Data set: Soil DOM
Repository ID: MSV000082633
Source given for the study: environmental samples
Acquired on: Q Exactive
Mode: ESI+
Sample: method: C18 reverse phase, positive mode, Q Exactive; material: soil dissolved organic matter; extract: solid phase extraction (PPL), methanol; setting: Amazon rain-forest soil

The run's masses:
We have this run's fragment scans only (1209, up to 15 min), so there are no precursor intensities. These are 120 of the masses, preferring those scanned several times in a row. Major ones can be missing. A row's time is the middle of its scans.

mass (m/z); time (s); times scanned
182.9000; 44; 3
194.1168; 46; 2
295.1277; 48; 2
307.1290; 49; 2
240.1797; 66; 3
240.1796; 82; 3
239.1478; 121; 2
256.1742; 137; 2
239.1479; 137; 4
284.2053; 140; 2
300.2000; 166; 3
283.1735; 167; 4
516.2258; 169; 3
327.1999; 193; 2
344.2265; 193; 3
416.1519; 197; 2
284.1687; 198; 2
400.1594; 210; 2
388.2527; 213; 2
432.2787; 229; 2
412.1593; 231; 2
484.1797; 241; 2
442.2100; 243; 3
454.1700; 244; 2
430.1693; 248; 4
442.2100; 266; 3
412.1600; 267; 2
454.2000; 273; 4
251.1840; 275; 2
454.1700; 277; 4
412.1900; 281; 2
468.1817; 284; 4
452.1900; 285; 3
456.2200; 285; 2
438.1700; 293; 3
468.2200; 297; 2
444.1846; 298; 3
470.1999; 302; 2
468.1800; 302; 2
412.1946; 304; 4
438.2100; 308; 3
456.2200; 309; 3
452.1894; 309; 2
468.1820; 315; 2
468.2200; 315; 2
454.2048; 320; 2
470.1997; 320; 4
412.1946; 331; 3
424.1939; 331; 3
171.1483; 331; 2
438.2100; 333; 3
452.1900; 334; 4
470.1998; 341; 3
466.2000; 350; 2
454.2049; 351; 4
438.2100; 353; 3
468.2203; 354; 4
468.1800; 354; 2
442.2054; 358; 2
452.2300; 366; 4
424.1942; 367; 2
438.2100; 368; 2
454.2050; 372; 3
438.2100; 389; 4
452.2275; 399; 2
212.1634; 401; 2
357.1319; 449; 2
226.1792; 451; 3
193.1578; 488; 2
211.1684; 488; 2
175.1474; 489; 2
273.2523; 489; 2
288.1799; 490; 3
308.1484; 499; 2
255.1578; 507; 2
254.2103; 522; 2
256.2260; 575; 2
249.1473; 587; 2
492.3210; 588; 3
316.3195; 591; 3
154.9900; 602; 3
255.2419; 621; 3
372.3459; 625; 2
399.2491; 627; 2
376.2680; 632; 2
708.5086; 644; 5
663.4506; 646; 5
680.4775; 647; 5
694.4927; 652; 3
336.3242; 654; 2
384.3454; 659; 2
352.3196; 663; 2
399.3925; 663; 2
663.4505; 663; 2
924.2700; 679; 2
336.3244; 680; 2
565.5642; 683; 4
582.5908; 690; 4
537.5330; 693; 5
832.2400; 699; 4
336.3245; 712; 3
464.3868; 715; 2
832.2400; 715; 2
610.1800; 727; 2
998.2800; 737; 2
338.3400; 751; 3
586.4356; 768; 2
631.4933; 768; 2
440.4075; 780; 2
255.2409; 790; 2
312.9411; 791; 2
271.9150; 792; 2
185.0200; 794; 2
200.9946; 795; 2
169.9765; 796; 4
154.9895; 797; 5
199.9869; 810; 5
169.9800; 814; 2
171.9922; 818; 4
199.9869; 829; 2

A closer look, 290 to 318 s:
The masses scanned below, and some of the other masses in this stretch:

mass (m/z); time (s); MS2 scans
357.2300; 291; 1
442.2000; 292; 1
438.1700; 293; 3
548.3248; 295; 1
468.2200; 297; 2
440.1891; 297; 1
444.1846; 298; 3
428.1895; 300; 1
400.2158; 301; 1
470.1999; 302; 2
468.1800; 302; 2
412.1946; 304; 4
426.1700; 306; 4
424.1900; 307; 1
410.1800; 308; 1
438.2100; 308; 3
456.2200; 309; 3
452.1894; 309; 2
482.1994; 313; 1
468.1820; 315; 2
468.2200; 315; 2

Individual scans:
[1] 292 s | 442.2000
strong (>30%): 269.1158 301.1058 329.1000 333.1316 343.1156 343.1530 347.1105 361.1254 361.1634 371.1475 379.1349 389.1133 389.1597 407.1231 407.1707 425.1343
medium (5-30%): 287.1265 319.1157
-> Likely metal adduct ion. (p = 0.55)

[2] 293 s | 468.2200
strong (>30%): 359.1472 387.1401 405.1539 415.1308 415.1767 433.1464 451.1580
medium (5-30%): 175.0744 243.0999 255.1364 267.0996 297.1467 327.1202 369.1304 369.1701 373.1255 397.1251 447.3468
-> Tentative composition C23H34NO9+. A better scan would help confirm this.

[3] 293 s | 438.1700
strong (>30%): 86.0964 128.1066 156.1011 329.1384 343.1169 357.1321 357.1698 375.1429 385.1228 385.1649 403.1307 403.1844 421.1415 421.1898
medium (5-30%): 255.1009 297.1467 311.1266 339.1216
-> Tentative composition C19H29NNaO9+. Another ion of the same compound would help confirm this.

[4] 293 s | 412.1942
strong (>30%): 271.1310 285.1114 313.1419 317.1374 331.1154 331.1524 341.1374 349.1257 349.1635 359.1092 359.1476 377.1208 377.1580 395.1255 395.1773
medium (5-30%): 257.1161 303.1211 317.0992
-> Ion C20H30NO8+, likely [M+NH4]+ of C20H26O8; structure open. (p = 0.94).
Peak assignments: 271.1310 = C17H19O3+; 285.1114 = C17H17O4+; 303.1211 = C17H19O5+; 313.1419 = C19H21O4+; 317.1374 = C18H21O5+; 331.1154 = C18H19O6+; 331.1524 = C19H23O5+; 341.1374 = C20H21O5+; 349.1257 = C18H21O7+; 349.1635 = C19H25O6+; 359.1476 = C20H23O6+; 377.1580 = C20H25O7+

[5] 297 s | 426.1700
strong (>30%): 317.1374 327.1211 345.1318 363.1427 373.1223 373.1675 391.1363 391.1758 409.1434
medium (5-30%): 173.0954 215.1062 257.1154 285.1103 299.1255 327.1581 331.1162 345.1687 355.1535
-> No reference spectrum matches. No confident formula. Mass differences fit NH3 to 409.1434.

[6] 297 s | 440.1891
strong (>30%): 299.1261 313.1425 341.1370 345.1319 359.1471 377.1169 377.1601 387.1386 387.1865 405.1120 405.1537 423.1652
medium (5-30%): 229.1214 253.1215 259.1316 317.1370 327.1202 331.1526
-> Composition C21H30NO9+; not identified further. (p = 0.99).
Peak assignments: 229.1214 = C15H17O2+; 259.1316 = C16H19O3+; 299.1261 = C18H19O4+; 313.1425 = C19H21O4+; 317.1370 = C18H21O5+; 327.1202 = C19H19O5+; 331.1526 = C19H23O5+; 341.1370 = C20H21O5+; 345.1319 = C19H21O6+; 359.1471 = C20H23O6+; 387.1865 = C18H29NO8+•; 405.1537 = C21H25O8+; 423.1652 = C21H27O9+

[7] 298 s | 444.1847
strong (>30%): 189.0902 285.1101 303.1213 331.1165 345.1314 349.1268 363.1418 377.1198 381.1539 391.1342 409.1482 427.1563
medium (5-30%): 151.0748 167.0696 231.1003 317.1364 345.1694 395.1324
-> Ion C20H30NO10+, likely [M+NH4]+ of C20H26O10; structure open. (p = 0.95).
Peak assignments: 151.0748 = C9H11O2+; 167.0696 = C9H11O3+; 189.0902 = C12H13O2+; 231.1003 = C14H15O3+; 285.1101 = C17H17O4+; 303.1213 = C17H19O5+; 317.1364 = C18H21O5+; 331.1165 = C18H19O6+; 345.1314 = C19H21O6+; 349.1268 = C18H21O7+; 363.1418 = C19H23O7+; 381.1539 = C19H25O8+; 395.1324 = C19H23O9+; 409.1482 = C20H25O9+

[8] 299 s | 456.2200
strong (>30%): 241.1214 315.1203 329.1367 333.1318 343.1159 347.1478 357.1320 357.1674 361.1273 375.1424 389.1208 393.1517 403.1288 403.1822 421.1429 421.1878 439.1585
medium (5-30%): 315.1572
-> Tentative composition C22H34NO9+. (p = 0.80).
Peak assignments: 241.1214 = C16H17O2+; 315.1572 = C19H23O4+; 329.1367 = C19H21O5+; 343.1159 = C19H19O6+; 347.1478 = C19H23O6+; 357.1320 = C20H21O6+; 357.1674 = C21H25O5+; 361.1273 = C19H21O7+; 375.1424 = C20H23O7+; 393.1517 = C20H25O8+; 403.1822 = C18H29NO9+•

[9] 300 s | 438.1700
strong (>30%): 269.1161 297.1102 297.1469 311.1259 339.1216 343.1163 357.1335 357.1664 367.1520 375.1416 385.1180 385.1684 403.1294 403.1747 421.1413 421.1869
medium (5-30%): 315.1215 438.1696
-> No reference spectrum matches. No confident formula.

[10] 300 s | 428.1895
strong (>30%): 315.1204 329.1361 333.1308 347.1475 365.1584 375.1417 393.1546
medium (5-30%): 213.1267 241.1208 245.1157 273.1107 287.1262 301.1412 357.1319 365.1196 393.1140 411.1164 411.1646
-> Ion C20H30NO9+, likely [M+NH4]+ of C20H26O9; structure open. (p = 0.95).
Peak assignments: 213.1267 = C15H17O+; 245.1157 = C15H17O3+; 287.1262 = C17H19O4+; 301.1412 = C18H21O4+; 315.1204 = C18H19O5+; 329.1361 = C19H21O5+; 333.1308 = C18H21O6+; 347.1475 = C19H23O6+; 357.1319 = C20H21O6+; 365.1584 = C19H25O7+; 375.1417 = C20H23O7+; 393.1546 = C20H25O8+; 411.1646 = C20H27O9+

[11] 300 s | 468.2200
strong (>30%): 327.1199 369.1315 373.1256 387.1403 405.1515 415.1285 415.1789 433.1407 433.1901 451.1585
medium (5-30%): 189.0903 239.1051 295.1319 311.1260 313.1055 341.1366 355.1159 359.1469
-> Tentative composition C23H34NO9+.

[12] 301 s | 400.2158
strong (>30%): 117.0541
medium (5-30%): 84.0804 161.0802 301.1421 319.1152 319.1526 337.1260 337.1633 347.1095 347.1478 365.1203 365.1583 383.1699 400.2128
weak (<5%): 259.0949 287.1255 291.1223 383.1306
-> Tentatively COC(=O)COCCOCCOCCOCCOCCOCC(=O)OC or a related isomer (C16H30O10, [M+NH4]+). (p = 0.51). Class: Carboxylic acids and derivatives.
Peak assignments: 117.0541 = C5H9O3+; 161.0802 = C7H13O4+; 400.2128 = precursor
Structure candidates for C16H30O10 [M+NH4]+, most likely first: 0.07 COC(=O)COCCOCCOCCOCCOCCOCC(=O)OC; 0.07 O=C(O)CCOCCOCCOCCOCCOCCOCCC(=O)O; 0.86 not listed

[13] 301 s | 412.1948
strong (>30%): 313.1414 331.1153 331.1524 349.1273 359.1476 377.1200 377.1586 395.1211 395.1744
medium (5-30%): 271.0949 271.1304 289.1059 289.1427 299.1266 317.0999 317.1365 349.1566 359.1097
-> Ion C20H30NO8+, likely [M+NH4]+ of C20H26O8; structure open. (p = 0.94).
Peak assignments: 289.1427 = C17H21O4+; 299.1266 = C18H19O4+; 313.1414 = C19H21O4+; 317.0999 = C17H17O6+; 317.1365 = C18H21O5+; 331.1153 = C18H19O6+; 331.1524 = C19H23O5+; 349.1273 = C18H21O7+; 359.1476 = C20H23O6+; 377.1586 = C20H25O7+

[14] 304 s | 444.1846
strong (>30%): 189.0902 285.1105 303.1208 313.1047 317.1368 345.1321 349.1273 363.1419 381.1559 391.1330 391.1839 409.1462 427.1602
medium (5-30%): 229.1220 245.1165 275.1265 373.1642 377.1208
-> Composition C20H30NO10+; not identified further. (p = 1.00).
Peak assignments: 189.0902 = C12H13O2+; 229.1220 = C15H17O2+; 245.1165 = C15H17O3+; 275.1265 = C16H19O4+; 285.1105 = C17H17O4+; 303.1208 = C17H19O5+; 313.1047 = C18H17O5+; 317.1368 = C18H21O5+; 345.1321 = C19H21O6+; 349.1273 = C18H21O7+; 363.1419 = C19H23O7+; 377.1208 = C19H21O8+; 391.1839 = C17H29NO9+•; 409.1462 = C20H25O9+

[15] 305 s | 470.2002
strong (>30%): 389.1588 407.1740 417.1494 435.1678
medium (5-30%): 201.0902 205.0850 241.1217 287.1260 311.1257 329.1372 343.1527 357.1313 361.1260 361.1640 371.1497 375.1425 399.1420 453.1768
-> Ion C22H32NO10+, likely [M+NH4]+ of C22H28O10; structure open. (p = 0.90).
Peak assignments: 201.0902 = C13H13O2+; 205.0850 = C12H13O3+; 241.1217 = C16H17O2+; 287.1260 = C17H19O4+; 311.1257 = C19H19O4+; 329.1372 = C19H21O5+; 343.1527 = C20H23O5+; 357.1313 = C20H21O6+; 361.1260 = C19H21O7+; 361.1640 = C20H25O6+; 375.1425 = C20H23O7+; 389.1588 = C21H25O7+; 399.1420 = C22H23O7+

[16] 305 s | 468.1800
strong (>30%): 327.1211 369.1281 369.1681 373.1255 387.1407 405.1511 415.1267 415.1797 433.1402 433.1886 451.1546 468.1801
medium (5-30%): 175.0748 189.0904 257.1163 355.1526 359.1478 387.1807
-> Tentative composition C20H31NNaO10+. Another ion of the same compound would help confirm this. (p = 0.64).
Peak assignments: 175.0748 = C11H11O2+; 189.0904 = C12H13O2+; 257.1163 = C16H17O3+; 327.1211 = C19H19O5+; 405.1511 = C19H26NaO8+; 451.1546 = C20H28NaO10+; 468.1801 = precursor

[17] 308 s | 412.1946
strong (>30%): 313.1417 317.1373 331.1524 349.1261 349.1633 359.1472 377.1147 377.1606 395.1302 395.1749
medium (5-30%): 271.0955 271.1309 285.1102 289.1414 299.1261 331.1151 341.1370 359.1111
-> Ion C20H30NO8+, likely [M+NH4]+ of C20H26O8; structure open. (p = 0.94).
Peak assignments: 271.1309 = C17H19O3+; 285.1102 = C17H17O4+; 289.1414 = C17H21O4+; 299.1261 = C18H19O4+; 313.1417 = C19H21O4+; 317.1373 = C18H21O5+; 331.1151 = C18H19O6+; 331.1524 = C19H23O5+; 341.1370 = C20H21O5+; 349.1261 = C18H21O7+; 349.1633 = C19H25O6+; 359.1472 = C20H23O6+

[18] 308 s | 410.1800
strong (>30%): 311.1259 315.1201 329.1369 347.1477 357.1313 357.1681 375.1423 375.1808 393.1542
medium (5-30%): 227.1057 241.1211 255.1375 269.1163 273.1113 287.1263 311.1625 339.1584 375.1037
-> Ion C20H28NO8+, likely [M+NH4]+ of C20H24O8; structure open. (p = 0.92).
Peak assignments: 227.1057 = C15H15O2+; 241.1211 = C16H17O2+; 255.1375 = C17H19O2+; 269.1163 = C17H17O3+; 273.1113 = C16H17O4+; 287.1263 = C17H19O4+; 311.1259 = C19H19O4+; 329.1369 = C19H21O5+; 347.1477 = C19H23O6+; 357.1313 = C20H21O6+; 375.1423 = C20H23O7+; 393.1542 = C20H25O8+

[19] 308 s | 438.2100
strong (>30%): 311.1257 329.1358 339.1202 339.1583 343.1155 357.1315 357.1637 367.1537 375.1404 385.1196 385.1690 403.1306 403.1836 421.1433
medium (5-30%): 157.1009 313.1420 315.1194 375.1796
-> Ion C22H32NO8+, likely [M+NH4]+ of C22H28O8; structure open. (p = 0.87).
Peak assignments: 157.1009 = C12H13+; 311.1257 = C19H19O4+; 313.1420 = C19H21O4+; 329.1358 = C19H21O5+; 339.1202 = C20H19O5+; 339.1583 = C21H23O4+; 343.1155 = C19H19O6+; 357.1315 = C20H21O6+; 367.1537 = C22H23O5+; 375.1796 = C21H27O6+

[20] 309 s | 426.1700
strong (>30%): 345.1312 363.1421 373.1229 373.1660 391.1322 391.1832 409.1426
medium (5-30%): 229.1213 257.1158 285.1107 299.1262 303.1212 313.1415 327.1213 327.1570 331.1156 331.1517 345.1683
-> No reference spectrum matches. No confident formula. Mass differences fit NH3 to 409.1426, H2O + NH3 to 391.1322.

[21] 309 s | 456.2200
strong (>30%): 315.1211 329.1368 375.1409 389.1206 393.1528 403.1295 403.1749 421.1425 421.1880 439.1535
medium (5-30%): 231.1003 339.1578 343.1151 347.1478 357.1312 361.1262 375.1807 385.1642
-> Ion C22H34NO9+, likely [M+NH4]+ of C22H30O9; structure open. (p = 0.77).
Peak assignments: 231.1003 = C14H15O3+; 329.1368 = C19H21O5+; 339.1578 = C21H23O4+; 343.1151 = C19H19O6+; 347.1478 = C19H23O6+; 357.1312 = C20H21O6+; 361.1262 = C19H21O7+; 375.1409 = C20H23O7+; 385.1642 = C22H25O6+; 393.1528 = C20H25O8+; 403.1749 = C22H27O7+

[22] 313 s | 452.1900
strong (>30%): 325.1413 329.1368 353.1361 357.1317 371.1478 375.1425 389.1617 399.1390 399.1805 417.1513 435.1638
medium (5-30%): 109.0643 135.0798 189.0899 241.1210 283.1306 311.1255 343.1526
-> Ion C22H30NO9+, likely [M+NH4]+ of C22H26O9; structure open. (p = 0.91).
Peak assignments: 109.0643 = C7H9O+; 135.0798 = C9H11O+; 189.0899 = C12H13O2+; 241.1210 = C16H17O2+; 283.1306 = C18H19O3+; 311.1255 = C19H19O4+; 325.1413 = C20H21O4+; 329.1368 = C19H21O5+; 343.1526 = C20H23O5+; 353.1361 = C21H21O5+; 357.1317 = C20H21O6+; 371.1478 = C21H23O6+; 375.1425 = C20H23O7+; 417.1513 = C22H25O8+; 435.1638 = C22H27O9+

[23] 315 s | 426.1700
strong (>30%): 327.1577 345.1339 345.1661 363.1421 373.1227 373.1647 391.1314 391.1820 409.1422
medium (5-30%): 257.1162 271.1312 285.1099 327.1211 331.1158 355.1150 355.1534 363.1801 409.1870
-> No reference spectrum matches. No confident formula.

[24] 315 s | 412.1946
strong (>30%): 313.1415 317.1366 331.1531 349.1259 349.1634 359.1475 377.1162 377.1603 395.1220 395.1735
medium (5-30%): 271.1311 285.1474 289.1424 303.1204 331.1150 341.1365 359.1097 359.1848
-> Ion C20H30NO8+, likely [M+NH4]+ of C20H26O8; structure open. (p = 0.95).
Peak assignments: 271.1311 = C17H19O3+; 285.1474 = C18H21O3+; 289.1424 = C17H21O4+; 303.1204 = C17H19O5+; 313.1415 = C19H21O4+; 317.1366 = C18H21O5+; 331.1150 = C18H19O6+; 331.1531 = C19H23O5+; 341.1365 = C20H21O5+; 349.1259 = C18H21O7+; 349.1634 = C19H25O6+; 359.1475 = C20H23O6+

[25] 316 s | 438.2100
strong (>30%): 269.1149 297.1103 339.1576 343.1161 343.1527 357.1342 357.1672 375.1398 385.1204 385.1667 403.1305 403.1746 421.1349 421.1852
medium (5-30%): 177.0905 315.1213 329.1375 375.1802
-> Ion C22H32NO8+, likely [M+NH4]+ of C22H28O8; structure open. (p = 0.87).
Peak assignments: 177.0905 = C11H13O2+; 329.1375 = C19H21O5+; 339.1576 = C21H23O4+; 343.1161 = C19H19O6+; 343.1527 = C20H23O5+; 357.1672 = C21H25O5+; 375.1802 = C21H27O6+; 403.1746 = C22H27O7+; 421.1852 = C22H29O8+

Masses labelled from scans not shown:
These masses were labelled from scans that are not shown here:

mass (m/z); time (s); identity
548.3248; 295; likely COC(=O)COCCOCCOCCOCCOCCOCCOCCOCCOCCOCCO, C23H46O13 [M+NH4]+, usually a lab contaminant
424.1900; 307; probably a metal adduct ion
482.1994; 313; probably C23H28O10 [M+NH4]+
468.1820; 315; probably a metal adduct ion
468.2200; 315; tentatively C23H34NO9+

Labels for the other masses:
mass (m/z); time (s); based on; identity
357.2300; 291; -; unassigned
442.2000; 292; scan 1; probably a metal adduct ion
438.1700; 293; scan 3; tentatively C19H29NNaO9+
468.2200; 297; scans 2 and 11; tentatively C23H34NO9+
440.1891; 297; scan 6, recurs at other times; C21H30NO9+ (perhaps background, or a peak's tail)
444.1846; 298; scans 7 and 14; probably C20H26O10 [M+NH4]+
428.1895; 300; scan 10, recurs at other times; probably C20H26O9 [M+NH4]+ (perhaps background, or a peak's tail)
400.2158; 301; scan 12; tentatively COC(=O)COCCOCCOCCOCCOCCOCC(=O)OC or an isomer, C16H30O10 [M+NH4]+, usually a lab contaminant
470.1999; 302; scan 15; probably C22H28O10 [M+NH4]+
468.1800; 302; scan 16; tentatively C20H31NNaO10+
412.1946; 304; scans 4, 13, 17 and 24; probably C20H26O8 [M+NH4]+
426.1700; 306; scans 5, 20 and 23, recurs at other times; unassigned (perhaps background, or a peak's tail)
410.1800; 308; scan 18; probably C20H24O8 [M+NH4]+
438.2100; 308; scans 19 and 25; probably C22H28O8 [M+NH4]+
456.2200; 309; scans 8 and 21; probably C22H30O9 [M+NH4]+
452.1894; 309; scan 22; probably C22H26O9 [M+NH4]+